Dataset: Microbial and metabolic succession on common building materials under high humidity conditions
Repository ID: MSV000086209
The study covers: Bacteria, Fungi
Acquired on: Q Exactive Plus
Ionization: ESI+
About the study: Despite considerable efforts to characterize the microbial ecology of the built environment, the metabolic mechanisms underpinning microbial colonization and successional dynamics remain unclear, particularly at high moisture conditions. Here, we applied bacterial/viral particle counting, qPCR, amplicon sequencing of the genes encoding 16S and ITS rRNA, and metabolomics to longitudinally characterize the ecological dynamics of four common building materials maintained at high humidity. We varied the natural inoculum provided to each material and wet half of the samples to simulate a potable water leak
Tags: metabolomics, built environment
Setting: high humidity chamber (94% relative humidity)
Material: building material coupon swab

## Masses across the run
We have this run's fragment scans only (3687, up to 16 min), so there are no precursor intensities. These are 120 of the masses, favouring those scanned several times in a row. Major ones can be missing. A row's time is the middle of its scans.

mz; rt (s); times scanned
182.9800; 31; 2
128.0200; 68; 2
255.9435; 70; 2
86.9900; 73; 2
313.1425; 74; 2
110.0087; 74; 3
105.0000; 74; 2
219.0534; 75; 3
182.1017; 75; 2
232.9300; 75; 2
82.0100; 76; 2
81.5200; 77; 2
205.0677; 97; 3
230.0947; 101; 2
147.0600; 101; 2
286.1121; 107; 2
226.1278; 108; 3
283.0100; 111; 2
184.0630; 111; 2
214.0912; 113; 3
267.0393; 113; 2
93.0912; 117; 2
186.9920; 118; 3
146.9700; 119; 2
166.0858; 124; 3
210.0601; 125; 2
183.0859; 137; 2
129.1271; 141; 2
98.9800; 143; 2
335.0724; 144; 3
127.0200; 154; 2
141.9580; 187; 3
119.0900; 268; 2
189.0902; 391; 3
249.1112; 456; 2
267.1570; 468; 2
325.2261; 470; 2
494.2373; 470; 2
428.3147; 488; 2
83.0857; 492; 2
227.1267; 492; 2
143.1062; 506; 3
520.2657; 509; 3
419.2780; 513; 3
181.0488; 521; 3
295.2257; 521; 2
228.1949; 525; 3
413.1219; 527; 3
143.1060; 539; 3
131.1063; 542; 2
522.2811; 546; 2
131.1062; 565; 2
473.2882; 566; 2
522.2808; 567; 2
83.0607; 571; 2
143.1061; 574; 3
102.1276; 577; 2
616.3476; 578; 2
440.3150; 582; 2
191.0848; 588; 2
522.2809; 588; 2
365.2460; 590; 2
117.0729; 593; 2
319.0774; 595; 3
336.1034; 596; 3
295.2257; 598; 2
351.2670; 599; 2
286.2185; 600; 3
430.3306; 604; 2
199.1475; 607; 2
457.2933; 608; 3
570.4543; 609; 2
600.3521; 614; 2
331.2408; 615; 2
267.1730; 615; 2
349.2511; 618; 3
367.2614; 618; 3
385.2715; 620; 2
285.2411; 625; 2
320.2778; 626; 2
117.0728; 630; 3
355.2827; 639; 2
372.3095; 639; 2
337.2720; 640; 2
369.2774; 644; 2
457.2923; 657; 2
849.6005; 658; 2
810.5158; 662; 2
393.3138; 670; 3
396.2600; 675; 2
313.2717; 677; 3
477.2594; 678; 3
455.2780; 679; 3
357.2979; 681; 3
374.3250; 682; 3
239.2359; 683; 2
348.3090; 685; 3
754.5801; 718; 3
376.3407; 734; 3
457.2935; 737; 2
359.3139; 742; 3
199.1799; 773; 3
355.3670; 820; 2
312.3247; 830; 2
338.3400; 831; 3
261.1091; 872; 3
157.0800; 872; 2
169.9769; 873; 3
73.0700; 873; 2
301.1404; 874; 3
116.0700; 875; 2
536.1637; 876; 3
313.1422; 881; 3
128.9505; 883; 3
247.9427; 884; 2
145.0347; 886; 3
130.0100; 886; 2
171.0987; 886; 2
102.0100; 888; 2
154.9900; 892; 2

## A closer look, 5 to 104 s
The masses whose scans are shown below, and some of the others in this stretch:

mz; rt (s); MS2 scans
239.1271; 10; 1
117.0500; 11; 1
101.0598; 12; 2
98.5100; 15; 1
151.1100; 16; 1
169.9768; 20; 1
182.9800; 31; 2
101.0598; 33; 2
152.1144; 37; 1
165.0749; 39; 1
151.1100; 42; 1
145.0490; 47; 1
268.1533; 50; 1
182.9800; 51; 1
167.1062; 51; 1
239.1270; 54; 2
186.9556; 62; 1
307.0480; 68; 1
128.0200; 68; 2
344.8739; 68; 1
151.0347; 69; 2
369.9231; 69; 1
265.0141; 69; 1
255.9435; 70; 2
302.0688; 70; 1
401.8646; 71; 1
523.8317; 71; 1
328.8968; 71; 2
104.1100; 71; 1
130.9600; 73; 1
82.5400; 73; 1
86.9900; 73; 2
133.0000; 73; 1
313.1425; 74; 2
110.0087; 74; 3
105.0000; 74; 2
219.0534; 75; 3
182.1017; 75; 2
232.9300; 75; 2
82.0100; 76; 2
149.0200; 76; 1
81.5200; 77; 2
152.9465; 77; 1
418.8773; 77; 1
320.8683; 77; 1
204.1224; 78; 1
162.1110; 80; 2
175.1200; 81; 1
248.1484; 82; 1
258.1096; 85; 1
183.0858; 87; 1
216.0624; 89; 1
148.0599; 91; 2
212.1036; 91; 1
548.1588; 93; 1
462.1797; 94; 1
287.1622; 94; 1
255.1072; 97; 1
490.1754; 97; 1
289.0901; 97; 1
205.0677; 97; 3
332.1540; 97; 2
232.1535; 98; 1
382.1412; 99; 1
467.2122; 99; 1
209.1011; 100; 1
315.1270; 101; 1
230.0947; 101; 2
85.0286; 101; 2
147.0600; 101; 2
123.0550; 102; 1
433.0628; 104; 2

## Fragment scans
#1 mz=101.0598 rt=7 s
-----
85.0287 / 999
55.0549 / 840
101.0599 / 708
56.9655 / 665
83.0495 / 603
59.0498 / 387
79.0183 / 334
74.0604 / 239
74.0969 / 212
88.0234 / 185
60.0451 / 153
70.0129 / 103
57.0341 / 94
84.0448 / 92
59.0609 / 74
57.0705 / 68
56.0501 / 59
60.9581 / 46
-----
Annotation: Composition C5H9O2+; not identified further. May be an in-source fragment.
Peak assignments:
55.0549: C4H7+ (CH2O2 lost)
57.0341: C3H5O+ (C2H4O lost)
57.0705: C4H9+ (CO2 lost)
59.0498: C3H7O+ (C2H2O lost)
83.0495: C5H7O+ (H2O lost)
85.0287: C4H5O2+ (CH4 lost)
101.0599: C5H9O2+ precursor

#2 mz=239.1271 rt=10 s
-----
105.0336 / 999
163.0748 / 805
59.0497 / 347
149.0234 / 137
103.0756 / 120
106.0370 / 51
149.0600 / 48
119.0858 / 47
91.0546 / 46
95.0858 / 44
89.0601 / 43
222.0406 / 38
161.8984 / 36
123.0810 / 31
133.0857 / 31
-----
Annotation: C13H19O4+; most likely C13H18O4 as [M+H]+. No structure assigned.
Peak assignments:
59.0497: C3H7O+
89.0601: C4H9O2+
91.0546: C7H7+
95.0858: C7H11+
103.0756: C5H11O2+
105.0336: C7H5O+
119.0858: C9H11+
149.0600: C9H9O2+ (C4H10O2 lost)
163.0748: C10H11O2+ (C3H8O2 lost)
Ranked candidates for C13H18O4 [M+H]+:
14% 2-[2-(2-methoxyethoxy)ethoxy]-1-phenylethanone, COCCOCCOCC(=O)c1ccccc1
9% 1-(2-hydroxypropoxy)propan-2-yl benzoate, CC(O)COCC(C)OC(=O)c1ccccc1
77% other

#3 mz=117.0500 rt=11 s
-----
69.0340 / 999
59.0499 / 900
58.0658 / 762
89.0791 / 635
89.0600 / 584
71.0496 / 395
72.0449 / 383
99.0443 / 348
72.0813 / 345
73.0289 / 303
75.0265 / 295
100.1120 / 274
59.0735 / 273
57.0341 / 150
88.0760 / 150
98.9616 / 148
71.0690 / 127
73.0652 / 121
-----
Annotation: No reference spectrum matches. No confident formula. Low-mass fragments fit 58.0658 C3H8N+.

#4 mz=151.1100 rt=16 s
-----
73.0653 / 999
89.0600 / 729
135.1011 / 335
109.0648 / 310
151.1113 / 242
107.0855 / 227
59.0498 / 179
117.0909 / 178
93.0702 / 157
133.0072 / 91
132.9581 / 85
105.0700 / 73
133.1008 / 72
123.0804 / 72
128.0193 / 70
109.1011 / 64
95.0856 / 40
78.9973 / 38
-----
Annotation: Composition C10H15O+; not identified further.
Peak assignments:
59.0498: C3H7O+ (C7H8 lost)
73.0653: C4H9O+ (C6H6 lost)
93.0702: C7H9+ (C3H6O lost)
95.0856: C7H11+ (C3H4O lost)
105.0700: C8H9+ (C2H6O lost)
107.0855: C8H11+ (C2H4O lost)
109.0648: C7H9O+ (C3H6 lost)
109.1011: C8H13+ (C2H2O lost)
123.0804: C8H11O+ (C2H4 lost)
133.1008: C10H13+ (H2O lost)
151.1113: C10H15O+ precursor

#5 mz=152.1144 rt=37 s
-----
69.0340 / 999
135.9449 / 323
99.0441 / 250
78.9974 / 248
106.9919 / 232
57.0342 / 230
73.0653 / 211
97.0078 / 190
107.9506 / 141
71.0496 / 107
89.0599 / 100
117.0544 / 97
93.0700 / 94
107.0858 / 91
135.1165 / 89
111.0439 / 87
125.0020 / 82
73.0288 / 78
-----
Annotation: Tentative composition C10H15O+. What was isolated is the M+1 isotope of that ion.

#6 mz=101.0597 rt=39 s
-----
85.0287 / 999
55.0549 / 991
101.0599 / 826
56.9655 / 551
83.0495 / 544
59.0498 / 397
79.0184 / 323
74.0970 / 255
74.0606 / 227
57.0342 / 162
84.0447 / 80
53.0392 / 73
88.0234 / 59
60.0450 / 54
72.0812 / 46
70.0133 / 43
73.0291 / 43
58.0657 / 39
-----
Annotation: Composition C5H9O2+; not identified further. May be an in-source fragment.
Peak assignments:
53.0392: C4H5+ (CH4O2 lost)
55.0549: C4H7+ (CH2O2 lost)
57.0342: C3H5O+ (C2H4O lost)
59.0498: C3H7O+ (C2H2O lost)
73.0291: C3H5O2+ (C2H4 lost)
83.0495: C5H7O+ (H2O lost)
85.0287: C4H5O2+ (CH4 lost)
101.0599: C5H9O2+ precursor

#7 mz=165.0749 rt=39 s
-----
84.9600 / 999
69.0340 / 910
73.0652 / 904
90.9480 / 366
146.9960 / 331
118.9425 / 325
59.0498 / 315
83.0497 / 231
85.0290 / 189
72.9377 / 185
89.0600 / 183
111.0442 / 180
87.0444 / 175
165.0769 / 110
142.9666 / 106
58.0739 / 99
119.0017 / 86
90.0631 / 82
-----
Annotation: C6H13O5+; most likely C6H12O5 as [M+H]+. No structure assigned.
Peak assignments:
59.0498: C3H7O+
69.0340: C4H5O+
73.0652: C4H9O+ (C2H4O4 lost)
83.0497: C5H7O+
85.0290: C4H5O2+
87.0444: C4H7O2+ (C2H6O3 lost)
89.0600: C4H9O2+ (C2H4O3 lost)
111.0442: C6H7O2+ (3 H2O lost)
165.0769: C6H13O5+ precursor

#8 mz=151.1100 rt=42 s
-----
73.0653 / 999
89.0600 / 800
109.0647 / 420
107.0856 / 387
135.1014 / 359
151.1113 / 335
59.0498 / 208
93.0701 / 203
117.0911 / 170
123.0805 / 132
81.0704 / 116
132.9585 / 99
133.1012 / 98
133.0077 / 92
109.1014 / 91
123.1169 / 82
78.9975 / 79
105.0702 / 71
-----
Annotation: Composition C10H15O+; not identified further.
Peak assignments:
59.0498: C3H7O+ (C7H8 lost)
73.0653: C4H9O+ (C6H6 lost)
81.0704: C6H9+ (C4H6O lost)
93.0701: C7H9+ (C3H6O lost)
105.0702: C8H9+ (C2H6O lost)
107.0856: C8H11+ (C2H4O lost)
109.0647: C7H9O+ (C3H6 lost)
109.1014: C8H13+ (C2H2O lost)
123.0805: C8H11O+ (C2H4 lost)
123.1169: C9H15+ (CO lost)
133.1012: C10H13+ (H2O lost)
151.1113: C10H15O+ precursor

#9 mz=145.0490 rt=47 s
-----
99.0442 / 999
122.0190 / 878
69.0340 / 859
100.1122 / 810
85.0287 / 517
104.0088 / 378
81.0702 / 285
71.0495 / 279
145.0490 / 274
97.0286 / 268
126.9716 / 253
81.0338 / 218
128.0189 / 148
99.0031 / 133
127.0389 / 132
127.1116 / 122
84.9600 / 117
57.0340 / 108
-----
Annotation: Composition C6H9O4+; not identified further.
Peak assignments:
57.0340: C3H5O+ (C3H4O3 lost)
69.0340: C4H5O+ (C2H4O3 lost)
71.0495: C4H7O+ (C2H2O3 lost)
81.0338: C5H5O+ (CH2O2 + H2O lost)
85.0287: C4H5O2+ (C2H4O2 lost)
97.0286: C5H5O2+ (CH4O2 lost)
99.0442: C5H7O2+ (CH2O2 lost)
127.0389: C6H7O3+ (H2O lost)
145.0490: C6H9O4+ precursor

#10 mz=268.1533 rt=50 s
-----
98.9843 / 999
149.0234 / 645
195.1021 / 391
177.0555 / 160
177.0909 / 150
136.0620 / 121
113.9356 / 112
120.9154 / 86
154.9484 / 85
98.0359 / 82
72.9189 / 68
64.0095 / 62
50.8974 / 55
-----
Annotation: Tentative composition C14H22NO4+. Another ion of the same compound would help confirm this. Much of the strong signal is not assigned to this ion.

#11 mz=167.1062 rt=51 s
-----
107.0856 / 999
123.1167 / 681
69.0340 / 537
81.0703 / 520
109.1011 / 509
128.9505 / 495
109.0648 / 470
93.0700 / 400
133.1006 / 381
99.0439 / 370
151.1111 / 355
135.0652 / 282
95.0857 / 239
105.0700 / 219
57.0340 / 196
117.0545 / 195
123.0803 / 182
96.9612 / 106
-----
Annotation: Composition C10H15O2+; not identified further.
Peak assignments:
57.0340: C3H5O+
69.0340: C4H5O+ (C6H10O lost)
81.0703: C6H9+ (C4H6O2 lost)
93.0700: C7H9+ (C3H6O2 lost)
95.0857: C7H11+ (C3H4O2 lost)
99.0439: C5H7O2+ (C5H8 lost)
105.0700: C8H9+ (C2H6O2 lost)
107.0856: C8H11+ (C2H4O2 lost)
109.0648: C7H9O+ (C3H6O lost)
109.1011: C8H13+ (C2H2O2 lost)
123.0803: C8H11O+ (C2H4O lost)
123.1167: C9H15+ (CO2 lost)

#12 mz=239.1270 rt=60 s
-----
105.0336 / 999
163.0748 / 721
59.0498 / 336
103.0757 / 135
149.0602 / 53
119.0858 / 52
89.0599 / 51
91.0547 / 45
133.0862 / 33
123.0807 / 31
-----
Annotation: C13H19O4+; most likely C13H18O4 as [M+H]+. No structure assigned.
Peak assignments:
59.0498: C3H7O+
89.0599: C4H9O2+
91.0547: C7H7+
103.0757: C5H11O2+
105.0336: C7H5O+
119.0858: C9H11+
149.0602: C9H9O2+ (C4H10O2 lost)
163.0748: C10H11O2+ (C3H8O2 lost)
Ranked candidates for C13H18O4 [M+H]+:
14% 2-[2-(2-methoxyethoxy)ethoxy]-1-phenylethanone, COCCOCCOCC(=O)c1ccccc1
9% 1-(2-hydroxypropoxy)propan-2-yl benzoate, CC(O)COCC(C)OC(=O)c1ccccc1
77% other

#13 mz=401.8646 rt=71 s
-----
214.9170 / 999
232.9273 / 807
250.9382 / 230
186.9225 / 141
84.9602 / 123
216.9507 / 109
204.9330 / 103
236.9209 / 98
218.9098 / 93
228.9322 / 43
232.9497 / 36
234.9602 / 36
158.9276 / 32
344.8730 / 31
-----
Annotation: Likely inorganic or metal-containing ion.

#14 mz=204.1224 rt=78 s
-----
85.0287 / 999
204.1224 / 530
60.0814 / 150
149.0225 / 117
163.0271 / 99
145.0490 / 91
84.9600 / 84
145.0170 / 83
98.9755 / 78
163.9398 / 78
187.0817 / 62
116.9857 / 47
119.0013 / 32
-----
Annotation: Composition C9H18NO4+; not identified further. Likely class: Fatty Acyls.
Peak assignments:
60.0814: C3H10N+
85.0287: C4H5O2+
145.0490: C6H9O4+ (C3H9N lost)
204.1224: C9H18NO4+ precursor

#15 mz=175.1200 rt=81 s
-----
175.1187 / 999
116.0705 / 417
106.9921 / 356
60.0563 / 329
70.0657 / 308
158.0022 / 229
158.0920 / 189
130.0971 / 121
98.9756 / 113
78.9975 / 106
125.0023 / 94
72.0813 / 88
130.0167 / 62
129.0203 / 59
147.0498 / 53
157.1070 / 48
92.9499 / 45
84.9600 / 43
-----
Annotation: C6H15N4O2+; most likely C6H14N4O2 as [M+H]+. No structure assigned.
Peak assignments:
70.0657: C4H8N+
72.0813: C4H10N+
116.0705: C5H10NO2+ (CH5N3 lost)
130.0971: C5H12N3O+ (CH3NO lost)
158.0920: C6H12N3O2+ (NH3 lost)
175.1187: C6H15N4O2+ precursor
Ranked candidates for C6H14N4O2 [M+H]+:
48% Arginine, NC(N)=NCCCC(N)C(=O)O
52% other

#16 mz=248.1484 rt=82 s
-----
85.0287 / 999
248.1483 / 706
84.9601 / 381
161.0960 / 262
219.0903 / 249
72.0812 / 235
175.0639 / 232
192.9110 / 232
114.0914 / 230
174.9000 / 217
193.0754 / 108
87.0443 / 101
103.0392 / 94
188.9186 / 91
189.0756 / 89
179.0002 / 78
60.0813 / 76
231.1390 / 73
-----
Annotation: Fragments are those of a acylcarnitine. Mass fits CAR 4:0;O, C11H21NO5, as [M+H]+. The places of the oxygens and of any double bond are not determined.
Peak assignments:
60.0813: C3H10N+
72.0812: C4H10N+
85.0287: C4H5O2+
87.0443: C4H7O2+
103.0392: C4H7O3+
114.0914: C6H12NO+
189.0756: C8H13O5+ (C3H9N lost)
248.1483: C11H22NO5+ precursor

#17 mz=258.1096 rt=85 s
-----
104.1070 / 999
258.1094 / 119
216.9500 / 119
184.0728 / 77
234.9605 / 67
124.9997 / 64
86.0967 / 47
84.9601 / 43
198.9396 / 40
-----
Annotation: [M+H]+ of Glycero-3-phosphocholine (C8H20NO6P); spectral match. C[N+](C)(C)CCOP(=O)([O-])OCC(O)CO. (Lipids and lipid-like molecules > Glycerophospholipids).
Peak assignments:
86.0967: C5H12N+
104.1070: C5H14NO+
124.9997: C2H6O4P+
184.0728: C5H15NO4P+ (C3H6O2 lost)
258.1094: C8H21NO6P+ precursor

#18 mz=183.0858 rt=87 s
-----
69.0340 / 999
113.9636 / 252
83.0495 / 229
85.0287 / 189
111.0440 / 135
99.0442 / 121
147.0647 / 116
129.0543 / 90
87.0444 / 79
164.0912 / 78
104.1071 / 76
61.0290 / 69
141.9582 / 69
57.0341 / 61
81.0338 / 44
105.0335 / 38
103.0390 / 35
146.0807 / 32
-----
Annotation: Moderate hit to Mannitol, OCC(O)C(O)C(O)C(O)CO; C6H14O6 as [M+H]+. The formula is firmer than the structure. Belongs to Organic oxygen compounds / Organooxygen compounds.
Peak assignments:
57.0341: C3H5O+
61.0290: C2H5O2+
69.0340: C4H5O+
83.0495: C5H7O+
85.0287: C4H5O2+
87.0444: C4H7O2+
99.0442: C5H7O2+
103.0390: C4H7O3+
111.0440: C6H7O2+
129.0543: C6H9O3+ (3 H2O lost)
147.0647: C6H11O4+ (2 H2O lost)

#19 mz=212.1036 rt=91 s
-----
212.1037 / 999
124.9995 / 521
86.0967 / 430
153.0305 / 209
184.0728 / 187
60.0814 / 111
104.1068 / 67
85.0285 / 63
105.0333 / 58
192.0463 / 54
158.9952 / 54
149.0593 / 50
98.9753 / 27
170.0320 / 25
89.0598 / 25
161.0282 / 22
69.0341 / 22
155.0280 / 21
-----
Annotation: Composition C7H19NO4P+; not identified further.
Peak assignments:
60.0814: C3H10N+
69.0341: C4H5O+
86.0967: C5H12N+
104.1068: C5H14NO+
105.0333: C7H5O+
124.9995: C2H6O4P+ (C5H13N lost)
153.0305: C4H10O4P+ (C3H9N lost)
184.0728: C5H15NO4P+ (C2H4 lost)
212.1037: C7H19NO4P+ precursor
Ranked candidates for C7H19NO4P [M]+:
32% 2-[ethoxy(hydroxy)phosphoryl]oxyethyl-trimethylazanium, CCOP(=O)(O)OCC[N+](C)(C)C
68% other

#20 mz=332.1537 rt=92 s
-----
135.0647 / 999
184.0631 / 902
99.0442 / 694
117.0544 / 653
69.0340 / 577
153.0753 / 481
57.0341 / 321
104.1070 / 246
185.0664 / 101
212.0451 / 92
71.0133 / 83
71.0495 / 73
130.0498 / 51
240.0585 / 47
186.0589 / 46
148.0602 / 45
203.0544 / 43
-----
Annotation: Composition C11H26NO10+; not identified further.
Peak assignments:
57.0341: C3H5O+
69.0340: C4H5O+
71.0133: C3H3O2+
71.0495: C4H7O+
99.0442: C5H7O2+
117.0544: C5H9O3+
135.0647: C5H11O4+
153.0753: C5H13O5+
203.0544: C8H11O6+

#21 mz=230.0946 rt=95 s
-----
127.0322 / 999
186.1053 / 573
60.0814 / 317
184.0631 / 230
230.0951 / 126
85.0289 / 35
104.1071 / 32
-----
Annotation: Composition C9H16N3O2S+; not identified further. Likely class: Carboxylic acids and derivatives.
Peak assignments:
60.0814: C3H10N+
127.0322: C5H7N2S+
186.1053: C8H16N3S+ (CO2 lost)
230.0951: C9H16N3O2S+ precursor

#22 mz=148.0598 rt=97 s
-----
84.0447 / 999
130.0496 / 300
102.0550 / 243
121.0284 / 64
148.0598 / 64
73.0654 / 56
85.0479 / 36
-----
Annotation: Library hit: glutamic acid; C5H9NO4; [M+H]+; NC(CCC(=O)O)C(=O)O.
Peak assignments:
84.0447: C4H6NO+ (CH2O2 + H2O lost)
102.0550: C4H8NO2+ (CH2O2 lost)
130.0496: C5H8NO3+ (H2O lost)
148.0598: C5H10NO4+ precursor

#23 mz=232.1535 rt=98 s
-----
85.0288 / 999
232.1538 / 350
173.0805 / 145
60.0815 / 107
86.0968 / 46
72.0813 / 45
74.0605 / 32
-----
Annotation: Level 3: CAR 4:0 | C11H21NO4 | [M+H]+. Branching and the place of the chain on the backbone are not determined.
Peak assignments:
60.0815: C3H10N+
72.0813: C4H10N+
85.0288: C4H5O2+
86.0968: C5H12N+
173.0805: C8H13O4+ (C3H9N lost)
232.1538: C11H22NO4+ precursor

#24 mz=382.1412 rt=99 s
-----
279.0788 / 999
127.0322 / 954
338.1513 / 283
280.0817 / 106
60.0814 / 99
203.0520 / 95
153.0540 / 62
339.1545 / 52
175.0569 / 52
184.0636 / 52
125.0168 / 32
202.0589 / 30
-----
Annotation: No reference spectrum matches. Candidate ion formulas, none certain: C17H24N3O5S+, score 0.27. Mass differences fit CO2 to 338.1513. Low-mass fragments fit 60.0814 C3H10N+.

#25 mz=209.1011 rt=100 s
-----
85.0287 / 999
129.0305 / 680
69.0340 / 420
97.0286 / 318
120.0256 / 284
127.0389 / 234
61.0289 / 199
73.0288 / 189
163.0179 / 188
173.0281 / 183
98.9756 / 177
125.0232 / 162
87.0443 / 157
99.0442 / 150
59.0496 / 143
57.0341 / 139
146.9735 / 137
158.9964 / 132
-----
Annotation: C8H17O6+; most likely C8H16O6 as [M+H]+. No structure assigned. Likely class: Organooxygen compounds.
Peak assignments:
57.0341: C3H5O+
59.0496: C3H7O+
61.0289: C2H5O2+
69.0340: C4H5O+
73.0288: C3H5O2+
85.0287: C4H5O2+
87.0443: C4H7O2+
97.0286: C5H5O2+
99.0442: C5H7O2+
125.0232: C6H5O3+
127.0389: C6H7O3+

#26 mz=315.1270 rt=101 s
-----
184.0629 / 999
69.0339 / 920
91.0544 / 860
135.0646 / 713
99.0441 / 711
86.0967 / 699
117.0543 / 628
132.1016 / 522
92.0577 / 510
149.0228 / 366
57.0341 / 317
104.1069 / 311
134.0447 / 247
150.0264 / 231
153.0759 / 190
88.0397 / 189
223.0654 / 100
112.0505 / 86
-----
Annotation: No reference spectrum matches. No confident formula. Mass differences fit C6H10O5 to 153.0759, C6H12O6 to 135.0646. Low-mass fragments fit 117.0543 C5H9O3+, 104.1069 C5H14NO+, 91.0544 C7H7+, 88.0397 C3H6NO2+, 86.0967 C5H12N+, 69.0339 C4H5O+, 57.0341 C3H5O+. Commonly read as 104.1069 (choline), 91.0544 (benzyl or tropylium), 86.0967 (leucine or isoleucine immonium), though other structures fit.

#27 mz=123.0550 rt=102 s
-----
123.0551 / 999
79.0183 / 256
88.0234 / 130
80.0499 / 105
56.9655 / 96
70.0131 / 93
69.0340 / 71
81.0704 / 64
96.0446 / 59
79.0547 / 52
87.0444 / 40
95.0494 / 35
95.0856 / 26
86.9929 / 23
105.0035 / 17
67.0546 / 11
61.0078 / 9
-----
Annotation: Nicotinamide, NC(=O)c1cccnc1; C6H6N2O, [M+H]+. No standard was run.

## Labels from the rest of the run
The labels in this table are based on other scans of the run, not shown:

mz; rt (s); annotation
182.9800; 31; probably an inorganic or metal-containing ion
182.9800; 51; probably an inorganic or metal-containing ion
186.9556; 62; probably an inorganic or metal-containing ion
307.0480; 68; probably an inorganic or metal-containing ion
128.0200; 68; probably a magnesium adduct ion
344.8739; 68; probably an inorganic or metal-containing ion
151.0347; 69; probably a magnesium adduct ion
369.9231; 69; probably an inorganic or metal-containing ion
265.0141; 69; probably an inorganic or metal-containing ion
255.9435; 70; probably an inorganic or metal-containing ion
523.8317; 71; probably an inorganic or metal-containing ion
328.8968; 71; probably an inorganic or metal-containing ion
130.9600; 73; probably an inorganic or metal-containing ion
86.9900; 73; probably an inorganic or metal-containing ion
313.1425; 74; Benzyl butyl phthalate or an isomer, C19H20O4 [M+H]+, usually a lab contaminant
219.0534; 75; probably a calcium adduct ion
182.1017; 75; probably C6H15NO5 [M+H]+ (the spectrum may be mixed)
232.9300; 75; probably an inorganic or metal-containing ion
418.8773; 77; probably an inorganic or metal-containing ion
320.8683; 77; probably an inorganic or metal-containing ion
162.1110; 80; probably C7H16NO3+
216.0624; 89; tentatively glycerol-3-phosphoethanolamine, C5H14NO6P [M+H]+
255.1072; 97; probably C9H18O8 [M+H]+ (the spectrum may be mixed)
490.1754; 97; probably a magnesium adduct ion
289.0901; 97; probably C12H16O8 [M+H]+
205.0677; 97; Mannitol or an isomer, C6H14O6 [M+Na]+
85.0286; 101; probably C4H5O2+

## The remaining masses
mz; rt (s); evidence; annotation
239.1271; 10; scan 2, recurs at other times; probably C13H18O4 [M+H]+ (perhaps background, or a peak's tail)
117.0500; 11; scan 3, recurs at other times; no label (perhaps background, or a peak's tail)
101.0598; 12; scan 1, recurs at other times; C5H9O2+ (perhaps background, or a peak's tail)
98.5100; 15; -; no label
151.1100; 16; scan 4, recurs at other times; C10H15O+ (perhaps background, or a peak's tail)
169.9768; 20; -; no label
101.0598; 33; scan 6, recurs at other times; C5H9O2+ (perhaps background, or a peak's tail)
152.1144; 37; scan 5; perhaps an isotope peak of C10H15O+
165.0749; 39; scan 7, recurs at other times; probably C6H12O5 [M+H]+ (perhaps background, or a peak's tail)
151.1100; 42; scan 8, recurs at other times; C10H15O+ (perhaps background, or a peak's tail)
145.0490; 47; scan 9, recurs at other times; C6H9O4+ (perhaps background, or a peak's tail)
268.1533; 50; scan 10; tentatively C14H22NO4+ (the spectrum may be mixed)
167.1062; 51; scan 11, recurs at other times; C10H15O2+ (perhaps background, or a peak's tail)
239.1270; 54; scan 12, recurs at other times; probably C13H18O4 [M+H]+ (perhaps background, or a peak's tail)
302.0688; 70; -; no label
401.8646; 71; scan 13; probably an inorganic or metal-containing ion
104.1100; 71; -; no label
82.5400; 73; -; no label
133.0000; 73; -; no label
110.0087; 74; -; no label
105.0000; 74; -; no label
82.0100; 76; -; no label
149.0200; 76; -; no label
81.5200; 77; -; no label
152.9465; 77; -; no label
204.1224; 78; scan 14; C9H18NO4+
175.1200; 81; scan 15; probably C6H14N4O2 [M+H]+
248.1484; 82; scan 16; CAR 4:0;O, C11H21NO5 [M+H]+
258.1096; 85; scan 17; putatively Glycero-3-phosphocholine, C8H20NO6P [M+H]+
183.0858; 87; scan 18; tentatively Mannitol or an isomer, C6H14O6 [M+H]+
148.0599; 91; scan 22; putatively glutamic acid, C5H9NO4 [M+H]+
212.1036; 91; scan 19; C7H19NO4P+
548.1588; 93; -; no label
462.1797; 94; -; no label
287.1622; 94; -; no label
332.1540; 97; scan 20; C11H26NO10+
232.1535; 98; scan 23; CAR 4:0, C11H21NO4 [M+H]+
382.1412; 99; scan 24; no label
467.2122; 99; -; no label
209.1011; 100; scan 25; probably C8H16O6 [M+H]+
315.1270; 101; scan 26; no label
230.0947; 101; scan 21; C9H16N3O2S+
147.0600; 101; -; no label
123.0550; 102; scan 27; likely Nicotinamide, C6H6N2O [M+H]+
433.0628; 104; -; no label